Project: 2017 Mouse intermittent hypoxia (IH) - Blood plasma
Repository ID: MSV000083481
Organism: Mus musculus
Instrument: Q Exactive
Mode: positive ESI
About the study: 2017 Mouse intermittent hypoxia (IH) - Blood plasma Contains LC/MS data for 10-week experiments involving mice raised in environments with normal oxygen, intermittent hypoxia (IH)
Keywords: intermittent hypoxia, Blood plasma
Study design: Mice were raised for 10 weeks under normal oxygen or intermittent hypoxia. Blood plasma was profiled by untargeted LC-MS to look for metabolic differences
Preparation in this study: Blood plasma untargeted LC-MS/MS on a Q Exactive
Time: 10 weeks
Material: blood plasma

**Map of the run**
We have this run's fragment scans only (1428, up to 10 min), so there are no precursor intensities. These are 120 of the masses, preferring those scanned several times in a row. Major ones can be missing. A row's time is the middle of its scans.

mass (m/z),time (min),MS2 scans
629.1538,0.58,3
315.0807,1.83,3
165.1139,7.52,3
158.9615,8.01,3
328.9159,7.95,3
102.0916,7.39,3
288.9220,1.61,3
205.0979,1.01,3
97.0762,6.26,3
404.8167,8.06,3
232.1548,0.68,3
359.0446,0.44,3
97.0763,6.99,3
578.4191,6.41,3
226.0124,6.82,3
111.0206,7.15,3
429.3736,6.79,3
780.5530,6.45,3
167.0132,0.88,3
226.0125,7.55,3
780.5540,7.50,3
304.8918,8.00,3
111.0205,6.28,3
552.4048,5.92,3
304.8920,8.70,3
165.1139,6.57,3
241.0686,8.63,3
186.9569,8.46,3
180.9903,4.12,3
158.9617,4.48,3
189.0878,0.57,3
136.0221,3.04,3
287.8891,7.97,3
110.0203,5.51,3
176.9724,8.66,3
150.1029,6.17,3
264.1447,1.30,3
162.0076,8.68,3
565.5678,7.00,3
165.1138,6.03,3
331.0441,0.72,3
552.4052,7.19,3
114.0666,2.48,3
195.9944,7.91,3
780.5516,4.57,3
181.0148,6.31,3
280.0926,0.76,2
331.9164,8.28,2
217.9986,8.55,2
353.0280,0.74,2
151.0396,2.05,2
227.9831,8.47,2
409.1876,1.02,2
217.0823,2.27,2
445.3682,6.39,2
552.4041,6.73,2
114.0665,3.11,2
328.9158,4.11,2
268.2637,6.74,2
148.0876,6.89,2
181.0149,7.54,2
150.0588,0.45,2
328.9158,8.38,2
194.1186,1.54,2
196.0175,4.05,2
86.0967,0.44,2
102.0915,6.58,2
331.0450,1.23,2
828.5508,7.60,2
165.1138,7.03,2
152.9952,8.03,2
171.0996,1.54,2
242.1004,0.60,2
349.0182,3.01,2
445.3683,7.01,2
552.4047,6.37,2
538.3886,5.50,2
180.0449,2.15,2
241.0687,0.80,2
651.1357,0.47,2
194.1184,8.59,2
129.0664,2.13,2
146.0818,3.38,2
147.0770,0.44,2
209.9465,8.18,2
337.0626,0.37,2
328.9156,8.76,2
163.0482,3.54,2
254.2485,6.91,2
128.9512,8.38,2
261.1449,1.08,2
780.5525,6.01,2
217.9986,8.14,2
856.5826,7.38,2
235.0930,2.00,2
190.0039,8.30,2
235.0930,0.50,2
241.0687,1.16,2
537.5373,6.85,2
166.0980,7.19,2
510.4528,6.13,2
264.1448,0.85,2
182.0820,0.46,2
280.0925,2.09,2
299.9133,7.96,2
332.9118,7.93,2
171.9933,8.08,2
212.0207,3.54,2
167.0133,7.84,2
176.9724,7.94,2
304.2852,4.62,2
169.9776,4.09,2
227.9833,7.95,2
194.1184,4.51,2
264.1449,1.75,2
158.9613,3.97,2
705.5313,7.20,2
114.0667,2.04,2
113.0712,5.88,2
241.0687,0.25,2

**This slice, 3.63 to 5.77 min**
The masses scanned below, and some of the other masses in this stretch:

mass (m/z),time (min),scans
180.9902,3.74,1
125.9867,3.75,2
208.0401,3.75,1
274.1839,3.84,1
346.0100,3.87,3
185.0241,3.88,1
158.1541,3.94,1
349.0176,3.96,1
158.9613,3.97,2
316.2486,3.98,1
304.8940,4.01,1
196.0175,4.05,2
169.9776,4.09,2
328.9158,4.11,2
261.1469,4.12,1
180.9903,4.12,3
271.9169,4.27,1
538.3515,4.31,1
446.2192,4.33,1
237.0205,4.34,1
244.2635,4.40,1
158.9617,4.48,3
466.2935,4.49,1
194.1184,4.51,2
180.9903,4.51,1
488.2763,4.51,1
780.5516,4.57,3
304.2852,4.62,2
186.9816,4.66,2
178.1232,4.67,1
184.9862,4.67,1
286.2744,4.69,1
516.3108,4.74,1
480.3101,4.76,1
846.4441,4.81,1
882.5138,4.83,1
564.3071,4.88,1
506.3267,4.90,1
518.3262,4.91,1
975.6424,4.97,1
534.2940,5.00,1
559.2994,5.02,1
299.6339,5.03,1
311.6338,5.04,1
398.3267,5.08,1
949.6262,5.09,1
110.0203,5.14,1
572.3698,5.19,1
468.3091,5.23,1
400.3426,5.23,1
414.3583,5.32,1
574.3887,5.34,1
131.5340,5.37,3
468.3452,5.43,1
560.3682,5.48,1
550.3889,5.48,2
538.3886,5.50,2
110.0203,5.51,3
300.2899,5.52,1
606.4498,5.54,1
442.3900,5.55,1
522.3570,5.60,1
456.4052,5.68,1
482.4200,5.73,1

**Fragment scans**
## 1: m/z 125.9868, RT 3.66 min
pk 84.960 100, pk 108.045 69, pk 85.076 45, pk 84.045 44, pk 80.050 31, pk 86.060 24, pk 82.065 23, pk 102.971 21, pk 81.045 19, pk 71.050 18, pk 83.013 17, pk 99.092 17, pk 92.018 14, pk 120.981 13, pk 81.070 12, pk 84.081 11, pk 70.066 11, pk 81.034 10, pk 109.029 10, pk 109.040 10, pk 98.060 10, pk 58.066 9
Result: Unknown.

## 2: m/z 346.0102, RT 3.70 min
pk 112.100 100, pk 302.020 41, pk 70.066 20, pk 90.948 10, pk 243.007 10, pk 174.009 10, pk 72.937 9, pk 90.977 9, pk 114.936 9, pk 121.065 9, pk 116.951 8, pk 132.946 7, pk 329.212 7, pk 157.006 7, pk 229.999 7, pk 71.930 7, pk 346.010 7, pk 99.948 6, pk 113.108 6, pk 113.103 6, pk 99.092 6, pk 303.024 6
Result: Probably not a sample metabolite as such: iron adduct ion, FeC10H14N2O8+.

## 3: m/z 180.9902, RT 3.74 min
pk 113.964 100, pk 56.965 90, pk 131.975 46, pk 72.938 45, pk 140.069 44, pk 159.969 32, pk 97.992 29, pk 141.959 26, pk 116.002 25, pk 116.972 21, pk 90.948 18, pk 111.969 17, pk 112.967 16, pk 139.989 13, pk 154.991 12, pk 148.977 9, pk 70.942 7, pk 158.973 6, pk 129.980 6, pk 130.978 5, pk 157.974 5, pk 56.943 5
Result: Likely inorganic or metal-containing ion.

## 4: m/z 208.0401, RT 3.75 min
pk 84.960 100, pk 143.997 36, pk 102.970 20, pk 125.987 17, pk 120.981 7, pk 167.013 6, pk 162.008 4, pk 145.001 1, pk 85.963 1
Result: Probably not a sample metabolite as such: calcium adduct ion, CaC7H10N3O2+.

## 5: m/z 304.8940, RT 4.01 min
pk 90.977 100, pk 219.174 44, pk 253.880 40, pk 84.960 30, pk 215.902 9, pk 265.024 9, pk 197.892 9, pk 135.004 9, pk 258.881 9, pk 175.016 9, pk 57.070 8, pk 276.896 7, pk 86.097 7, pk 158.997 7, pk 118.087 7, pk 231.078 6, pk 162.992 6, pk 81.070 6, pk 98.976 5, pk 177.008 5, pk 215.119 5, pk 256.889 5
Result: Fragments with one fitting formula: 86.097 C5H12N+, 81.070 C6H9+, 57.070 C4H9+.

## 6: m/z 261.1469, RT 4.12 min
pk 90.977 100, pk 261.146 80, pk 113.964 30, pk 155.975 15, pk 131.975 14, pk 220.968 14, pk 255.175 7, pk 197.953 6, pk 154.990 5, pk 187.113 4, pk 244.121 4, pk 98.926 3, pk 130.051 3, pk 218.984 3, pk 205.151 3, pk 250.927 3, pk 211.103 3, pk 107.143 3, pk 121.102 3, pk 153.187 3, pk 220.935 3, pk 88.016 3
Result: Ion formula C14H22NaO3+; adduct and structure open. Another ion of the same compound would help confirm this. Much of the strong signal is not assigned to this ion.

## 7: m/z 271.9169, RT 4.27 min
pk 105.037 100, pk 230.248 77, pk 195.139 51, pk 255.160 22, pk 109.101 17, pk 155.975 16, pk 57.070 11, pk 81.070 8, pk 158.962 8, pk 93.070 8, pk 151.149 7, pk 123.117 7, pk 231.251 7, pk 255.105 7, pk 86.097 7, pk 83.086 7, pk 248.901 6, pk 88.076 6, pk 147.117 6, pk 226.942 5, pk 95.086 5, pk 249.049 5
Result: Fragments with one fitting formula: 57.070 C4H9+.

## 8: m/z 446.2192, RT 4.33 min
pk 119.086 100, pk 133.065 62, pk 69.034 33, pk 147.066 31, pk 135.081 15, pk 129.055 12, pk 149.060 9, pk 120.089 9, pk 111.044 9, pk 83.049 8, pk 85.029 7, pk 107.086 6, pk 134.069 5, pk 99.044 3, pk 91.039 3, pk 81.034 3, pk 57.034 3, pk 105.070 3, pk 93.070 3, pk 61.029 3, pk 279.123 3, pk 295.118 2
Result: Ion formula probably C24H32NO7+. Another ion of the same compound would help confirm this.
Annotated peaks: 69.034: C4H5O+; 83.049: C5H7O+; 85.029: C4H5O2+; 107.086: C8H11+; 111.044: C6H7O2+; 119.086: C9H11+; 129.055: C6H9O3+; 133.065: C9H9O+; 135.081: C9H11O+; 147.066: C6H11O4+; 149.060: C9H9O2+

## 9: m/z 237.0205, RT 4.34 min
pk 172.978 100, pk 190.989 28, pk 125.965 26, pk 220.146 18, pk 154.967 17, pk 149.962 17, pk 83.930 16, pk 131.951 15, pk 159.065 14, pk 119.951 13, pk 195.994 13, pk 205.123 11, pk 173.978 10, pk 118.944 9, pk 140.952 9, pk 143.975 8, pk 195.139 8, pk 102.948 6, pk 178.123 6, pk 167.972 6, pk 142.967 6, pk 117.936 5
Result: Likely inorganic or metal-containing ion.

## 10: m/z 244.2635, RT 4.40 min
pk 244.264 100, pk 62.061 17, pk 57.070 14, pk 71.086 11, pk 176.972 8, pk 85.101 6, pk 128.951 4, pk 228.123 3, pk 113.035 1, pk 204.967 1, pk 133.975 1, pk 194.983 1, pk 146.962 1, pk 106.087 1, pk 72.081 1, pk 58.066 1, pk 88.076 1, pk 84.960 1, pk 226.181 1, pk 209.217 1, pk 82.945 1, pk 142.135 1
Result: Candidate ion formulas, none certain: C15H34NO+, score 0.53. Top candidate: [M+H]+ of C15H33NO. Assuming C15H34NO+: fragments: 88.076 C4H10NO+, 85.101 C6H13+, 72.081 C4H10N+, 71.086 C5H11+, 62.061 C2H8NO+, 58.066 C3H8N+, 57.070 C4H9+.

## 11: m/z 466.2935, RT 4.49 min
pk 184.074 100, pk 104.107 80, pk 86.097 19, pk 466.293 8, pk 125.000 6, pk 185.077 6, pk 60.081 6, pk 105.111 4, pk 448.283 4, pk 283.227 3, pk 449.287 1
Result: Level 3: LPC 14:1 | C22H44NO7P | [M+H]+.
Annotated peaks: 60.081: C3H10N+; 86.097: C5H12N+; 104.107: C5H14NO+; 125.000: C2H6O4P+; 184.074: C5H15NO4P+; 466.293: C22H45NO7P+ precursor

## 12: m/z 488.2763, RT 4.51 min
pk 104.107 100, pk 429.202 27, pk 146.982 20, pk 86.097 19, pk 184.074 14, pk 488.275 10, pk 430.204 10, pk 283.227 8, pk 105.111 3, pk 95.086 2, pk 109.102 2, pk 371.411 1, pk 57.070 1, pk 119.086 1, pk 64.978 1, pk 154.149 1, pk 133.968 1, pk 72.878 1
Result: Comes out with scan 11, and the two masses fit one molecule, C22H44NO7P, as [M+H]+ there and [M+Na]+ here. That would make the ion C22H44NNaO7P+.
Annotated peaks: 86.097: C5H12N+; 104.107: C5H14NO+; 146.982: C2H5NaO4P+; 283.227: C17H31O3+; 429.202: C19H35NaO7P+ (loss of C3H9N); 488.275: C22H44NNaO7P+ precursor

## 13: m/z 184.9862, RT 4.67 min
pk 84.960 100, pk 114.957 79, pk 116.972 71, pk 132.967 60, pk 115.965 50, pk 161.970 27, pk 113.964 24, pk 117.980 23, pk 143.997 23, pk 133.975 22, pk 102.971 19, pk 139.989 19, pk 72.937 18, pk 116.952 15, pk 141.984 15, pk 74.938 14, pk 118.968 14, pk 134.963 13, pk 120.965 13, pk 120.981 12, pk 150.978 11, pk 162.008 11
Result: Likely inorganic or metal-containing ion.

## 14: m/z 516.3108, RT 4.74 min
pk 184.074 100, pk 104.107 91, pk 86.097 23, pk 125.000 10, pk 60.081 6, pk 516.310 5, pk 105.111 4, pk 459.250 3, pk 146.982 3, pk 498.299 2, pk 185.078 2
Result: Tentatively the lipid LPC 18:4 (C26H46NO7P, [M+H]+).
Annotated peaks: 60.081: C3H10N+; 86.097: C5H12N+; 104.107: C5H14NO+; 125.000: C2H6O4P+; 184.074: C5H15NO4P+; 516.310: C26H47NO7P+ precursor

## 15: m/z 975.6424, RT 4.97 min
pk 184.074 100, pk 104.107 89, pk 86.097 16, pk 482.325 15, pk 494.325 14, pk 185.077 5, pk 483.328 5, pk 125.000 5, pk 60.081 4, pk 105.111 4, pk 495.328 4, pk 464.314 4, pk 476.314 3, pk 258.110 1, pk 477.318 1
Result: Fragments with one fitting formula: 104.107 C5H14NO+, 86.097 C5H12N+.

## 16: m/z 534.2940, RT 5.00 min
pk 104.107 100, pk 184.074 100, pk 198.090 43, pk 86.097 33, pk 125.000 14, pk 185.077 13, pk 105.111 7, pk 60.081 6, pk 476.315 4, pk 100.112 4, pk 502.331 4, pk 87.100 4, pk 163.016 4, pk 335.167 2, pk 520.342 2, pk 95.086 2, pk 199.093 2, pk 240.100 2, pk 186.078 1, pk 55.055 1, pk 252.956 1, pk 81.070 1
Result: Tentatively the lipid LPC 16:0 (C24H50NO7P, [M+K]+).
Annotated peaks: 60.081: C3H10N+; 86.097: C5H12N+; 100.112: C6H14N+; 104.107: C5H14NO+; 476.315: C24H47NO6P+

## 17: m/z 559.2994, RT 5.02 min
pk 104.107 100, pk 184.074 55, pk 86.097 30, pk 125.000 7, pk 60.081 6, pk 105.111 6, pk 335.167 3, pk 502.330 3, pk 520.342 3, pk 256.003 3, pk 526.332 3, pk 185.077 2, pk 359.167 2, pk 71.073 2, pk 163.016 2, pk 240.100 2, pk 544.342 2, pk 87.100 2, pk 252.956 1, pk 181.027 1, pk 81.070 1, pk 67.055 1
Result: Fragments with one fitting formula: 104.107 C5H14NO+, 86.097 C5H12N+, 60.081 C3H10N+.

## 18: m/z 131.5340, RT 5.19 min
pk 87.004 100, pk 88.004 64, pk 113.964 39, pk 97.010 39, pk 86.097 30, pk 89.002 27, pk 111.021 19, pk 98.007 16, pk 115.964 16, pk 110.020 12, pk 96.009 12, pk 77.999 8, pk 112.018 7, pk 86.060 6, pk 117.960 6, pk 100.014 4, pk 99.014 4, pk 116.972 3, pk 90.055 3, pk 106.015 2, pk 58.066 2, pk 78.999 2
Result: Not annotated.

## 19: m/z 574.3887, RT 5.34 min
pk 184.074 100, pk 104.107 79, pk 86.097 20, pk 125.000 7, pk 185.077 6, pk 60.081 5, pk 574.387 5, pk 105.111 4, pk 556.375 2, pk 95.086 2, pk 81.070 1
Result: lysophosphatidylcholine; LPC 22:3; C30H56NO7P; [M+H]+. Double-bond position and branching are not determined.
Annotated peaks: 60.081: C3H10N+; 86.097: C5H12N+; 104.107: C5H14NO+; 125.000: C2H6O4P+; 184.074: C5H15NO4P+; 574.387: C30H57NO7P+ precursor

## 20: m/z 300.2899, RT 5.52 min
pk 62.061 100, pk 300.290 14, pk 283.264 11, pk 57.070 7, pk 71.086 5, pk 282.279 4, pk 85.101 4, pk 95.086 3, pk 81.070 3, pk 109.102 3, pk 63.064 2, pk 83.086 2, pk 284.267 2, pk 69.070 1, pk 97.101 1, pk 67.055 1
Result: Neutral formula C18H37NO2 ([M+H]+); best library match Palmitoylethanolamide, SMILES CCCCCCCCCCCCCCCC(=O)NCCO. The spectrum does not place double bonds or branches.
Annotated peaks: 57.070: C4H9+; 62.061: C2H8NO+; 67.055: C5H7+; 69.070: C5H9+; 71.086: C5H11+; 81.070: C6H9+; 83.086: C6H11+; 85.101: C6H13+; 95.086: C7H11+; 97.101: C7H13+; 109.102: C8H13+; 282.279: C18H36NO+ (loss of H2O); 283.264: C18H35O2+ (loss of NH3); 300.290: C18H38NO2+ precursor

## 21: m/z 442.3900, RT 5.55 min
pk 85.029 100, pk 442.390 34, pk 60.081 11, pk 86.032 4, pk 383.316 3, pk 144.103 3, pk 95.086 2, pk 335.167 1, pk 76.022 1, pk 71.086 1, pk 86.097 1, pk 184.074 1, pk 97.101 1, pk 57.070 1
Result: Fragments are those of a acylcarnitine. Mass fits CAR 19:0, C26H51NO4, as [M+H]+.
Annotated peaks: 60.081: C3H10N+; 85.029: C4H5O2+; 442.390: C26H52NO4+ precursor

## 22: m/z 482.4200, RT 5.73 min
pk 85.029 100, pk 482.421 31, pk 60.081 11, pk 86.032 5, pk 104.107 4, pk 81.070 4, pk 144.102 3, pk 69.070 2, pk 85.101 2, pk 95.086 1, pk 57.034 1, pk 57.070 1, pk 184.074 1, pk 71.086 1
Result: Ion formula C29H56NO4+; adduct and structure open. Class: Fatty Acyls.
Annotated peaks: 60.081: C3H10N+; 85.029: C4H5O2+; 482.421: C29H56NO4+ precursor

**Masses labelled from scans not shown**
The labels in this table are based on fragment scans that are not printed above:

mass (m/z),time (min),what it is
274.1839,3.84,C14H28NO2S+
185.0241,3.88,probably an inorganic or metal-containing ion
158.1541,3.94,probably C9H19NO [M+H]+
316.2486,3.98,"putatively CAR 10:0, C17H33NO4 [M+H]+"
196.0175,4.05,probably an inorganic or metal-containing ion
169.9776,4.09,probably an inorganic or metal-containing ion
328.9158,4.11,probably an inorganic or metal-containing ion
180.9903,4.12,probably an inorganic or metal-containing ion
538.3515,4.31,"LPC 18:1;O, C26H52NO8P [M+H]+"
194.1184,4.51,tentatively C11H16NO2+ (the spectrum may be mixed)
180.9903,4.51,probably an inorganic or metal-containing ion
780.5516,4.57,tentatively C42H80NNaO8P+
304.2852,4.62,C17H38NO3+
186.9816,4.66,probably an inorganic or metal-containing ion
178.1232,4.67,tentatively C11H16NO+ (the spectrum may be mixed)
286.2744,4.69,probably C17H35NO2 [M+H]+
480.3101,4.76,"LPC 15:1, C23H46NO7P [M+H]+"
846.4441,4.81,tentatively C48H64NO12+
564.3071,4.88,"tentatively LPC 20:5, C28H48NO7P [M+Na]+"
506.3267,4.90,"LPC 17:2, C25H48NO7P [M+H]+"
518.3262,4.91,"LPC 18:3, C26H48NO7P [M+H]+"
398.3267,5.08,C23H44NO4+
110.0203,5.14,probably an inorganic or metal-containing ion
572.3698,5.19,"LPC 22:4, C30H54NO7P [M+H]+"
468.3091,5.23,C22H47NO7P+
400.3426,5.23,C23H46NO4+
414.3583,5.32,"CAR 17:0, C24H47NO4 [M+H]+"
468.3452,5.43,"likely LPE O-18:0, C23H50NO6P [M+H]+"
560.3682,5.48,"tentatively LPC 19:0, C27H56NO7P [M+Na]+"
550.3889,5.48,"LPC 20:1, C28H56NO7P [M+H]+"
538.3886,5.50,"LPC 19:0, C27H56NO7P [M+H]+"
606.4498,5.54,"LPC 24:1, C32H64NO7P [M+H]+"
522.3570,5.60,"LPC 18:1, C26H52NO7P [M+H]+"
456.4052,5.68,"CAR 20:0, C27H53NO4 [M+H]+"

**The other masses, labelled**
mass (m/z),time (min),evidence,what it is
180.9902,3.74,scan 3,probably an inorganic or metal-containing ion
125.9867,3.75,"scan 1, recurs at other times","unknown (perhaps background, or a peak's tail)"
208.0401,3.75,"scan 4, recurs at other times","probably a calcium adduct ion (perhaps background, or a peak's tail)"
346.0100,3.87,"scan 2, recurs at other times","probably an iron adduct ion (perhaps background, or a peak's tail)"
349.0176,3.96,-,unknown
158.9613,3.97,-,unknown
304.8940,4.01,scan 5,unknown
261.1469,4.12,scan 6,probably C14H22NaO3+ (the spectrum may be mixed)
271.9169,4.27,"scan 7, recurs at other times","unknown (perhaps background, or a peak's tail)"
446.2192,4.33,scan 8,tentatively C24H32NO7+
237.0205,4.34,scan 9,probably an inorganic or metal-containing ion
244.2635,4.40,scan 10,unknown
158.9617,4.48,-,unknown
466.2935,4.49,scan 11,"LPC 14:1, C22H44NO7P [M+H]+"
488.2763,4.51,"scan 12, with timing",probably [M+Na]+ of the molecule that gives 466.2935 (LPC 14:1)
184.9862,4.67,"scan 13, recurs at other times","probably an inorganic or metal-containing ion (perhaps background, or a peak's tail)"
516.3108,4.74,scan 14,"tentatively LPC 18:4, C26H46NO7P [M+H]+"
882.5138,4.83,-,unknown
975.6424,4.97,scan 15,unknown
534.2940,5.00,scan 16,"tentatively LPC 16:0, C24H50NO7P [M+K]+"
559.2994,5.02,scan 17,unknown
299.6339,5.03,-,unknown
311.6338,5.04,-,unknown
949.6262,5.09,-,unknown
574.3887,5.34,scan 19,"LPC 22:3, C30H56NO7P [M+H]+"
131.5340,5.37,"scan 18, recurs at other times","unknown (perhaps background, or a peak's tail)"
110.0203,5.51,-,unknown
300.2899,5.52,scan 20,"putatively Palmitoylethanolamide or an isomer, C18H37NO2 [M+H]+"
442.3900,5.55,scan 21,"CAR 19:0, C26H51NO4 [M+H]+"
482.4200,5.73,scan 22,C29H56NO4+

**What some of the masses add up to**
- At 4.49 min, 2 masses probably come from one molecule, LPC 14:1 (C22H44NO7P): 466.2935 [M+H]+ and 488.2763 [M+Na]+.